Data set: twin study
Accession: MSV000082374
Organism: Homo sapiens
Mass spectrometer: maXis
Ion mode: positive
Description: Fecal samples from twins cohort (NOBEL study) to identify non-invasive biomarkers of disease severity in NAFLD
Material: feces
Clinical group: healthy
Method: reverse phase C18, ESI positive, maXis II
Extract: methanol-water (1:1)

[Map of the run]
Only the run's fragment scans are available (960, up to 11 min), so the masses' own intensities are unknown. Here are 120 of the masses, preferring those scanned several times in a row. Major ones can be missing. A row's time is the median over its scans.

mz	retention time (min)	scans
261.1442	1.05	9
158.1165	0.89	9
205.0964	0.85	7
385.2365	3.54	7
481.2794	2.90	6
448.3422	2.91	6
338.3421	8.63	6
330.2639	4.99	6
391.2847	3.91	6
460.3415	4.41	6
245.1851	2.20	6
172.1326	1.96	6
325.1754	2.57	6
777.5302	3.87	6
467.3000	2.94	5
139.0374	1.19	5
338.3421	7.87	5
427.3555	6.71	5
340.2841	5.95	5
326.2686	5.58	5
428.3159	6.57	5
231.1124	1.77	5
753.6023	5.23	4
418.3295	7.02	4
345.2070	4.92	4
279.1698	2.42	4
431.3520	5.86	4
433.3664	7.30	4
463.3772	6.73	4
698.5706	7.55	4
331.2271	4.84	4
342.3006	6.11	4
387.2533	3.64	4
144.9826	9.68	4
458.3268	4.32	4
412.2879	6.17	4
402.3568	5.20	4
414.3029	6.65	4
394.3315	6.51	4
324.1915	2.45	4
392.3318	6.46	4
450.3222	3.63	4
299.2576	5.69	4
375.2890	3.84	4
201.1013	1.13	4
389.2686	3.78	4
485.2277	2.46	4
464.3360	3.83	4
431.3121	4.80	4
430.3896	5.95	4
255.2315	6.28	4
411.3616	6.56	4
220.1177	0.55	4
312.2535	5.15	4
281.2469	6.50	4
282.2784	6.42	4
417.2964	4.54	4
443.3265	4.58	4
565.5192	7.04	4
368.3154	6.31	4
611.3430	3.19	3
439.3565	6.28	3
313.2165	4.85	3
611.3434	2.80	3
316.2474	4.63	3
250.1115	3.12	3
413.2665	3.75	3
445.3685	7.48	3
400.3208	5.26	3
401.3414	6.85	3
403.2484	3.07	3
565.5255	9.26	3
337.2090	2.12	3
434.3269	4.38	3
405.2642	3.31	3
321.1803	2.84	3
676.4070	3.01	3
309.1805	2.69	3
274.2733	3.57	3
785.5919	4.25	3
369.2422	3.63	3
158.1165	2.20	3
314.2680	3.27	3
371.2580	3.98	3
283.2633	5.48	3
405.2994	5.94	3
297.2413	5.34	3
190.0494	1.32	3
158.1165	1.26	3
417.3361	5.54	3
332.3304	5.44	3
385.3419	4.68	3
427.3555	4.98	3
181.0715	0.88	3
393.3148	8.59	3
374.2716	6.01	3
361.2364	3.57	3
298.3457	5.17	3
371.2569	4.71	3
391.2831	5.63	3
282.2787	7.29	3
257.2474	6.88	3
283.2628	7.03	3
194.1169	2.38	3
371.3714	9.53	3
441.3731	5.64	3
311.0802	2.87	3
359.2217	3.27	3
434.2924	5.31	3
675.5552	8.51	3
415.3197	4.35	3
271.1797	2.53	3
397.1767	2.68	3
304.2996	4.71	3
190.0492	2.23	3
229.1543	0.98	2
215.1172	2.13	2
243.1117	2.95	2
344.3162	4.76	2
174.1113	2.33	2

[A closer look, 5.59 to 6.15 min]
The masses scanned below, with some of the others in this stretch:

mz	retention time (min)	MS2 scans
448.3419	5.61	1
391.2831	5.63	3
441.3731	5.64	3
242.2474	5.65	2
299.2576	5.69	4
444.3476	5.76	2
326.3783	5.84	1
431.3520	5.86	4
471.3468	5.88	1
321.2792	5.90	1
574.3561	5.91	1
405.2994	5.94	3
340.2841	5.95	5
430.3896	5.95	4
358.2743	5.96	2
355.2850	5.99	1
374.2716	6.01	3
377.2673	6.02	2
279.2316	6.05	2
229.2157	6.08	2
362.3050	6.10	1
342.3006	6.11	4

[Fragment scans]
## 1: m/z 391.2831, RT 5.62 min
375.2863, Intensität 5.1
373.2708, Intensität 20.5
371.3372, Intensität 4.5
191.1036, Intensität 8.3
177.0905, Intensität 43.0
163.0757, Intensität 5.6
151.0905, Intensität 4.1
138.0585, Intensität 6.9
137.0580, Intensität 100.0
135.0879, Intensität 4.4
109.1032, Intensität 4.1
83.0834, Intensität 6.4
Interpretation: C24H39O4+; most likely C24H38O4 as [M+H]+. No structure assigned. Confidence 0.78.
Peaks:
- 373.2708 C24H37O3+
- 177.0905 C11H13O2+
- 137.0580 C8H9O2+

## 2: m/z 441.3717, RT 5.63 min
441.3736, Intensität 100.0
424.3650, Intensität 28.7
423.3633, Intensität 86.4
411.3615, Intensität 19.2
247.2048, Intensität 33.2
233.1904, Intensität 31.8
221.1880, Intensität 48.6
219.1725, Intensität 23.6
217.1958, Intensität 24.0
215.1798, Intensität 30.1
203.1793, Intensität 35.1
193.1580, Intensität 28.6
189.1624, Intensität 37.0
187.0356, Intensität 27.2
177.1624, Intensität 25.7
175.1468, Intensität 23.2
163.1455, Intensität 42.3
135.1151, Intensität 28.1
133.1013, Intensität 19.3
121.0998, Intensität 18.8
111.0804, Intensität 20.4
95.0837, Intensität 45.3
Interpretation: Possibly a dimer of the ion at 221.1880. Small ions: 133.1013 C10H13+, 121.0998 C9H13+, 111.0804 C7H11O+.

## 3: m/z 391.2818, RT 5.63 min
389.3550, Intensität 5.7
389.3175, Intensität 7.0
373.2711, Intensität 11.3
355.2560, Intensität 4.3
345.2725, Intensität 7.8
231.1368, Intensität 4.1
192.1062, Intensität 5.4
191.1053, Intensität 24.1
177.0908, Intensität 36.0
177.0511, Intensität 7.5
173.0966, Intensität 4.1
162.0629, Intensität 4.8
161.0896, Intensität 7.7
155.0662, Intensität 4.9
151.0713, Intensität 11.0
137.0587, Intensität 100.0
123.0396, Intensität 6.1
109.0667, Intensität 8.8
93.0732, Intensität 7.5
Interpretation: Tentative composition C24H39O4+. Confidence 0.55.
Peaks:
- 373.2711 C24H37O3+
- 231.1368 C15H19O2+
- 191.1053 C12H15O2+
- 177.0908 C11H13O2+
- 137.0587 C8H9O2+

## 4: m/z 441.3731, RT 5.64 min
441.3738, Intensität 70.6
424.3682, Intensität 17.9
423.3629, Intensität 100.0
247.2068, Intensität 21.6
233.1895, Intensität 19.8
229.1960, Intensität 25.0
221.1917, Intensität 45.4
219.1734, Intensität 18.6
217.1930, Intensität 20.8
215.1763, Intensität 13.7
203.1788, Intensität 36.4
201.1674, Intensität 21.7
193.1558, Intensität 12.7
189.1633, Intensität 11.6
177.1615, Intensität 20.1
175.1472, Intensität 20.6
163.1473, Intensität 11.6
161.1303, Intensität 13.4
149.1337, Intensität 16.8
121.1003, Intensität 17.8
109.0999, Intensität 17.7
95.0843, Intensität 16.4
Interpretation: Small ions: 163.1473 C12H19+, 121.1003 C9H13+, 109.0999 C8H13+, 95.0843 C7H11+.

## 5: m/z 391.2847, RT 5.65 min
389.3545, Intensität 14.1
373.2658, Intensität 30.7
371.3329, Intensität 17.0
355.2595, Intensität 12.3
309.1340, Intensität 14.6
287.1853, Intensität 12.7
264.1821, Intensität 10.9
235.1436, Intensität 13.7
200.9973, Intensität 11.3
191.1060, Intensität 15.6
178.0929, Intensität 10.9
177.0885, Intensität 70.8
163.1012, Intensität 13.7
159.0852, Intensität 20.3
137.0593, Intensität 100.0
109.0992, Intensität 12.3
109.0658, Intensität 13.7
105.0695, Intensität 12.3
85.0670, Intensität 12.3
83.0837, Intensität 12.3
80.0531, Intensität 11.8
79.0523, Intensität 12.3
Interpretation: Tentative composition C24H39O4+. Some main peaks are unassigned, so the spectrum may be mixed.

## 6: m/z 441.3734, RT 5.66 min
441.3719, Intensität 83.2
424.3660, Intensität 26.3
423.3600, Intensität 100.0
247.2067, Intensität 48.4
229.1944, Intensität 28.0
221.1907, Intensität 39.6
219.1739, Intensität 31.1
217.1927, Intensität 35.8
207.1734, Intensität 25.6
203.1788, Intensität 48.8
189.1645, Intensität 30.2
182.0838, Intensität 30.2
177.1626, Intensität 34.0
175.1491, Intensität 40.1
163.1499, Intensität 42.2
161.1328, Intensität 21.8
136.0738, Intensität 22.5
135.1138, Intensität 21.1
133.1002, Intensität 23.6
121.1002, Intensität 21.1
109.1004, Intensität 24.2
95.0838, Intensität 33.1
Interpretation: Composition C30H49O2+; not identified further. Confidence 1.00. Class: Prenol lipids.
Peaks:
- 441.3719 precursor
- 423.3600 C30H47O+
- 229.1944 C17H25+
- 219.1739 C15H23O+
- 217.1927 C16H25+
- 207.1734 C14H23O+
- 203.1788 C15H23+
- 177.1626 C13H21+
- 133.1002 C10H13+
- 121.1002 C9H13+
- 109.1004 C8H13+

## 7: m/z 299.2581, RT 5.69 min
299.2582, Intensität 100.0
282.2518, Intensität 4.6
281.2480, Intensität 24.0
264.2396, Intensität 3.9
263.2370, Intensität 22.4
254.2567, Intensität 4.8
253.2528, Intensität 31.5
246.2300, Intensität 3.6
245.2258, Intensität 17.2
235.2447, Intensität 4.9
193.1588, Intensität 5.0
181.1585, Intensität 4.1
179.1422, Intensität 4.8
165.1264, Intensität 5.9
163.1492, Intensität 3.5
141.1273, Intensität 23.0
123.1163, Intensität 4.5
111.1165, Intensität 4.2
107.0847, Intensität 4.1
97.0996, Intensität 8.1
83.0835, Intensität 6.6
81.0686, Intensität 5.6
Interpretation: Composition C18H35O3+; not identified further. This scan alone may not settle the call.

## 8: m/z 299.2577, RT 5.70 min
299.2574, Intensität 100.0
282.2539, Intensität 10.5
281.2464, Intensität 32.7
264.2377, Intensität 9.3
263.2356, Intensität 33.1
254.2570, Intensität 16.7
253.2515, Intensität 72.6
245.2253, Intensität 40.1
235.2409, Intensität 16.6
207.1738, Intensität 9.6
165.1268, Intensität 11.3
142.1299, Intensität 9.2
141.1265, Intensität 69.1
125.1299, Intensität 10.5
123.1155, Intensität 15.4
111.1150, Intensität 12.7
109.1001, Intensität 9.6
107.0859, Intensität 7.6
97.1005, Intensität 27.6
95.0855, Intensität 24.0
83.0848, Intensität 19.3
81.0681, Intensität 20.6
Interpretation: Composition C18H35O3+; not identified further. Confidence 1.00.
Peaks:
- 299.2574 precursor
- 281.2464 C18H33O2+
- 263.2356 C18H31O+
- 253.2515 C17H33O+
- 245.2253 C18H29+
- 235.2409 C17H31+
- 141.1265 C9H17O+
- 123.1155 C9H15+
- 109.1001 C8H13+
- 107.0859 C8H11+
- 97.1005 C7H13+
- 95.0855 C7H11+
- 83.0848 C6H11+

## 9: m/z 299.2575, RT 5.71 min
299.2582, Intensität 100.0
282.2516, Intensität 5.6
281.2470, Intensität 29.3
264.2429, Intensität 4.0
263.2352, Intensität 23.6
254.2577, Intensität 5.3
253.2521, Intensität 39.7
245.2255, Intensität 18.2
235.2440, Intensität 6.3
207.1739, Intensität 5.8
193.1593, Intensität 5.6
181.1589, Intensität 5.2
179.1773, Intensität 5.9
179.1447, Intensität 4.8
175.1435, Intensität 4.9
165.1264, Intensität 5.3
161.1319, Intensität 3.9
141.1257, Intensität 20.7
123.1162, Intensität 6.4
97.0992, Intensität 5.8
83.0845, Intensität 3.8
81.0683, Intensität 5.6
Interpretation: Composition C18H35O3+; not identified further. Confidence 1.00.
Peaks:
- 299.2582 precursor
- 281.2470 C18H33O2+
- 263.2352 C18H31O+
- 253.2521 C17H33O+
- 245.2255 C18H29+
- 179.1773 C13H23+
- 161.1319 C12H17+
- 141.1257 C9H17O+
- 123.1162 C9H15+
- 83.0845 C6H11+

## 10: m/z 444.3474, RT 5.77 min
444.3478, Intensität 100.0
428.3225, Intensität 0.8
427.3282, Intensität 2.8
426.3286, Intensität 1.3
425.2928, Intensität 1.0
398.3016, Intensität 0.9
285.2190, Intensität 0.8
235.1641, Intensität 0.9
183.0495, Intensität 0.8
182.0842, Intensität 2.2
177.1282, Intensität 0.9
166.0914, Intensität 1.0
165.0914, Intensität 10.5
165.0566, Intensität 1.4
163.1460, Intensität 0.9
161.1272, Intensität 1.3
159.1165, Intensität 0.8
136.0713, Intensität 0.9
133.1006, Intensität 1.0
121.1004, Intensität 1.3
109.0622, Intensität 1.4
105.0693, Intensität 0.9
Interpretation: Small ions: 159.1165 C12H15+, 133.1006 C10H13+, 121.1004 C9H13+, 105.0693 C8H9+.

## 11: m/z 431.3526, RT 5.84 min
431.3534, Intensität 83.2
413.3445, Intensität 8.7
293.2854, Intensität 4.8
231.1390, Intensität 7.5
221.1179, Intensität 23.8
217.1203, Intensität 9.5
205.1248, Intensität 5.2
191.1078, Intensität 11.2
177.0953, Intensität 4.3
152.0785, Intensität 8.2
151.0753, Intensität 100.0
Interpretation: Formula candidates: C28H47O3+ 0.84. Under C28H47O3+: fragment formulas: 217.1203 C14H17O2+, 151.0753 C9H11O2+.

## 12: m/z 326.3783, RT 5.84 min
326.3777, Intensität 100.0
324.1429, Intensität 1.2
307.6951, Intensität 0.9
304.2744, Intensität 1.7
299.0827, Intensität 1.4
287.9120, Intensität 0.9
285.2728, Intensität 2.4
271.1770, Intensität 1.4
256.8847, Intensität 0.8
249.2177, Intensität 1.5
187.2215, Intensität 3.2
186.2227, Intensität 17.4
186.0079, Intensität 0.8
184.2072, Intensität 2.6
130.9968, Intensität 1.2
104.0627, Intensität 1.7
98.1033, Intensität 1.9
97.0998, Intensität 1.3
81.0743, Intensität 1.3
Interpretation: Tentative composition C22H48N+.

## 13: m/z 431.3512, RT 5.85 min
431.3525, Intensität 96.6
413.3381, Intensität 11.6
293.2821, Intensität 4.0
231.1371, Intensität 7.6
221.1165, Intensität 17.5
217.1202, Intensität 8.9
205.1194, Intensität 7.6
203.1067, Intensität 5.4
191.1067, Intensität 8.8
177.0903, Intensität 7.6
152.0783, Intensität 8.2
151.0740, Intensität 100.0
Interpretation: C28H47O3+; most likely C28H46O3 as [M+H]+. No structure assigned. Confidence 0.85.
Chance of each structure for C28H46O3 [M+H]+:
- Cc1c(O)cc2c(c1C)OC(C)(C(=O)CCC(C)CCCC(C)CCCC(C)C)CC2 (in silico), p=8%
- Cc1c(O)cc2c(c1C)OC(C)(CCCC(C)CCCC(C)CCCC(C)C)CC2=O, p=4%
- something else, p=88%
Peaks:
- 431.3525 precursor
- 413.3381 C28H45O2+
- 293.2821 C20H37O+
- 231.1371 C15H19O2+
- 221.1165 C13H17O3+
- 217.1202 C14H17O2+
- 203.1067 C13H15O2+
- 177.0903 C11H13O2+
- 151.0740 C9H11O2+

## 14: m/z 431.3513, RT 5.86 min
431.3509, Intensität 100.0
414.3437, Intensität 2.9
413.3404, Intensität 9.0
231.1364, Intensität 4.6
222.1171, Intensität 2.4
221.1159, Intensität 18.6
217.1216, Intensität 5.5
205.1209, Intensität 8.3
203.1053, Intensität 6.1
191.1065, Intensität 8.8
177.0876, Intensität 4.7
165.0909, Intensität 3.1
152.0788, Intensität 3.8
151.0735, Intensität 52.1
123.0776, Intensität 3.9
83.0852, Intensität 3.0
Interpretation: Composition C28H47O3+; not identified further. Confidence 1.00.
Peaks:
- 431.3509 precursor
- 413.3404 C28H45O2+
- 231.1364 C15H19O2+
- 221.1159 C13H17O3+
- 217.1216 C14H17O2+
- 205.1209 C13H17O2+
- 203.1053 C13H15O2+
- 191.1065 C12H15O2+
- 165.0909 C10H13O2+
- 151.0735 C9H11O2+
- 83.0852 C6H11+

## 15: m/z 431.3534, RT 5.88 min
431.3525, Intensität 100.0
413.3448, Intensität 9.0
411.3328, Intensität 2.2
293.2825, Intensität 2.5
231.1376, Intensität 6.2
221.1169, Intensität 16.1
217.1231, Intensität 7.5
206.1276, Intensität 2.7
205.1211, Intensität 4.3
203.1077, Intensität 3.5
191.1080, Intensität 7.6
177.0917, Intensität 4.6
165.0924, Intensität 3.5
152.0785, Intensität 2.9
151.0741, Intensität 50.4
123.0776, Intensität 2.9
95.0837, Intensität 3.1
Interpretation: Formula candidates: C28H47O3+ 0.68. Under C28H47O3+: peaks explained: 293.2825 C20H37O+, 231.1376 C15H19O2+, 221.1169 C13H17O3+, 205.1211 C13H17O2+, 151.0741 C9H11O2+.

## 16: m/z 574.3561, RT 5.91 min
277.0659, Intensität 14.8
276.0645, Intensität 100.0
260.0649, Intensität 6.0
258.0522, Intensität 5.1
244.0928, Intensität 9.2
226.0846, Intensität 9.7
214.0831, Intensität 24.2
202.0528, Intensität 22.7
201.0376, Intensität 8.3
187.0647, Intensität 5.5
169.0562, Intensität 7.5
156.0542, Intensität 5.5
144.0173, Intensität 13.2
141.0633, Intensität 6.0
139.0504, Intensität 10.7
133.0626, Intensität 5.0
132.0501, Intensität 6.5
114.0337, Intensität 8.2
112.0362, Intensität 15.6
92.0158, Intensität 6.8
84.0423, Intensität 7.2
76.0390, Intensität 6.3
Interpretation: Small ions: 156.0542 C9H6N3+, 76.0390 C2H6NO2+.

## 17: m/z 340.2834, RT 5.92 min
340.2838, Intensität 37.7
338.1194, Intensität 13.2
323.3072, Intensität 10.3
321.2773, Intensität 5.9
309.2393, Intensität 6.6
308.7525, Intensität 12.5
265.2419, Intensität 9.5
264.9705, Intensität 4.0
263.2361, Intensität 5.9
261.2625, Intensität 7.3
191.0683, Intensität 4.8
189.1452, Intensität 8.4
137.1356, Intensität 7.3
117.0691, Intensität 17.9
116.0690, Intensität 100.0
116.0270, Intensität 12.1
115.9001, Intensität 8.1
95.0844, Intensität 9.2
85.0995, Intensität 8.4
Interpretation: Composition C20H38NO3+; not identified further. Confidence 0.95.
Peaks:
- 340.2838 precursor
- 309.2393 C19H33O3+
- 263.2361 C18H31O+
- 117.0691 C9H9+
- 116.0690 C5H10NO2+
- 95.0844 C7H11+

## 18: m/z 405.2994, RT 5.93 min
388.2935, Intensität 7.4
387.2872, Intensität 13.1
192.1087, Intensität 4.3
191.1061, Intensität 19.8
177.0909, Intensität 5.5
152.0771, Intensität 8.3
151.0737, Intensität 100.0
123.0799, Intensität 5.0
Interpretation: Composition C25H41O4+; not identified further. Confidence 1.00.
Peaks:
- 387.2872 C25H39O3+
- 191.1061 C12H15O2+
- 177.0909 C11H13O2+
- 151.0737 C9H11O2+
- 123.0799 C8H11O+

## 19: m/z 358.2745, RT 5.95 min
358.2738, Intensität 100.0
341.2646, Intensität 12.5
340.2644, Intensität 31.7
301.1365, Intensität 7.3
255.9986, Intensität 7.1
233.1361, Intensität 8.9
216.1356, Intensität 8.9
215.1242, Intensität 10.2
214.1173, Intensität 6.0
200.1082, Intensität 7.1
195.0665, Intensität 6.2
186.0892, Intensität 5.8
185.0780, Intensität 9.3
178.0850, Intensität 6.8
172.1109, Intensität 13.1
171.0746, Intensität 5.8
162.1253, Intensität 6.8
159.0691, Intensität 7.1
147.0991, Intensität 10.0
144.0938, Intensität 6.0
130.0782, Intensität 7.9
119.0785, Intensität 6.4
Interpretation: Tentative composition C23H36NO2+. This scan alone may not settle the call.

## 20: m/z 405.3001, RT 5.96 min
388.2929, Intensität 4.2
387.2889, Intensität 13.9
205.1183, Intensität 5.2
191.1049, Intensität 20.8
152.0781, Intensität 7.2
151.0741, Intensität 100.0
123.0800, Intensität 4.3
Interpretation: Composition C25H41O4+; not identified further. Confidence 1.00.
Peaks:
- 387.2889 C25H39O3+
- 191.1049 C12H15O2+
- 151.0741 C9H11O2+
- 123.0800 C8H11O+

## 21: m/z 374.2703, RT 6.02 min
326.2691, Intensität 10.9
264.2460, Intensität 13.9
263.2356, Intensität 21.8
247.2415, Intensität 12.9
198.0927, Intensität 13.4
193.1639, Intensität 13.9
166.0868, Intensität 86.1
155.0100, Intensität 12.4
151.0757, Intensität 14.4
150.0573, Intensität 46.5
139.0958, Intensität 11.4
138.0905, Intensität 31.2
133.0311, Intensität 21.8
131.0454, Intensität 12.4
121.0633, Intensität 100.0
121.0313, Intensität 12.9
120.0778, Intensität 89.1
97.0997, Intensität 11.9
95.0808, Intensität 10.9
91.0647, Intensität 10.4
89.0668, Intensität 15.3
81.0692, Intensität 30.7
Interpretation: C20H40NO3S+; most likely C20H39NO3S as [M+H]+. No structure assigned. Confidence 0.74. Class: Carboxylic acids and derivatives. This scan alone may not settle the call.
Peaks:
- 263.2356 C18H31O+
- 247.2415 C18H31+
- 198.0927 C10H16NOS+
- 150.0573 C5H12NO2S+
- 138.0905 C8H12NO+
- 133.0311 C5H9O2S+
- 121.0633 C8H9O+
- 121.0313 C4H9O2S+
- 97.0997 C7H13+
- 81.0692 C6H9+

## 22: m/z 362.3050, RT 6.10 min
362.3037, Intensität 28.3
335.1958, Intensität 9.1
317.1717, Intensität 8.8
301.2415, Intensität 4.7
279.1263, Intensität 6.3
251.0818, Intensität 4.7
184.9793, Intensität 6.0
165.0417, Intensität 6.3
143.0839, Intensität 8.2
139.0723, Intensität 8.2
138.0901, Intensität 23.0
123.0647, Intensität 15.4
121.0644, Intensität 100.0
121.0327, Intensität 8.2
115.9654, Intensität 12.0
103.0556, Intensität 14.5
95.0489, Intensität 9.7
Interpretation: Composition C23H40NO2+; not identified further. Confidence 0.99.
Peaks:
- 362.3037 precursor
- 143.0839 C11H11+
- 138.0901 C8H12NO+
- 121.0644 C8H9O+
- 95.0489 C6H7O+

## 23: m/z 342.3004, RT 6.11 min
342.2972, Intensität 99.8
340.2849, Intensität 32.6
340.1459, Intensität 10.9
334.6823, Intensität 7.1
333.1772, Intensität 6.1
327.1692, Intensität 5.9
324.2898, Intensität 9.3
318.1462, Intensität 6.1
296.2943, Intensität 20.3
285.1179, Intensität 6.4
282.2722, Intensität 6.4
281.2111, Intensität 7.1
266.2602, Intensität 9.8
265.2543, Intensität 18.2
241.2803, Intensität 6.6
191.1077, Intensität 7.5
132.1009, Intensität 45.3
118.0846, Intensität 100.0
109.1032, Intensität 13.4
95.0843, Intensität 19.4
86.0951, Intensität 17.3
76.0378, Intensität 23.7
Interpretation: C20H40NO3+; most likely C20H39NO3 as [M+H]+. No structure assigned. Confidence 0.81.
Chance of each structure for C20H39NO3 [M+H]+:
- 2-(pentadecanoylamino)pentanoic acid, CCCCCCCCCCCCCCC(=O)NC(CCC)C(=O)O, p=22%
- 2-(tetradecanoylamino)hexanoic acid, CCCCCCCCCCCCCC(=O)NC(CCCC)C(=O)O, p=10%
- something else, p=68%
Peaks:
- 342.2972 precursor
- 324.2898 C20H38NO2+
- 296.2943 C19H38NO+
- 132.1009 C6H14NO2+
- 118.0846 C5H12NO2+
- 95.0843 C7H11+
- 86.0951 C5H12N+
- 76.0378 C2H6NO2+

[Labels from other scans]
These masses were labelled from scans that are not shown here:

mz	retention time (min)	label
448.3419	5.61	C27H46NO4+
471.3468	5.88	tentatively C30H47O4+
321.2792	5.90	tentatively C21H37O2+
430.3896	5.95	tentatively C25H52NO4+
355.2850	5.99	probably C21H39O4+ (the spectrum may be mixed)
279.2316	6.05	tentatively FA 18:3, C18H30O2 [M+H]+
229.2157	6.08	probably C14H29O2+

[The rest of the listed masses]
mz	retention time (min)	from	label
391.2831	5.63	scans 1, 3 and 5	probably C24H38O4 [M+H]+
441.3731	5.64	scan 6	C30H49O2+
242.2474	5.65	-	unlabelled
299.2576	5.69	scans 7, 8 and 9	probably C18H35O3+
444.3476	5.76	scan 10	unlabelled
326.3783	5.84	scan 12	tentatively C22H48N+
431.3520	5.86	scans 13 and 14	probably C28H46O3 [M+H]+
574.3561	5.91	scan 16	unlabelled
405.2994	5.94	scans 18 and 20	C25H41O4+
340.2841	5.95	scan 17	C20H38NO3+
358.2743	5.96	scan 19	tentatively C23H36NO2+
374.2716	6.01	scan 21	probably C20H39NO3S [M+H]+
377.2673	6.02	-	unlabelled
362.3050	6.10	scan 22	C23H40NO2+
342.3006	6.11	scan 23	probably C20H39NO3 [M+H]+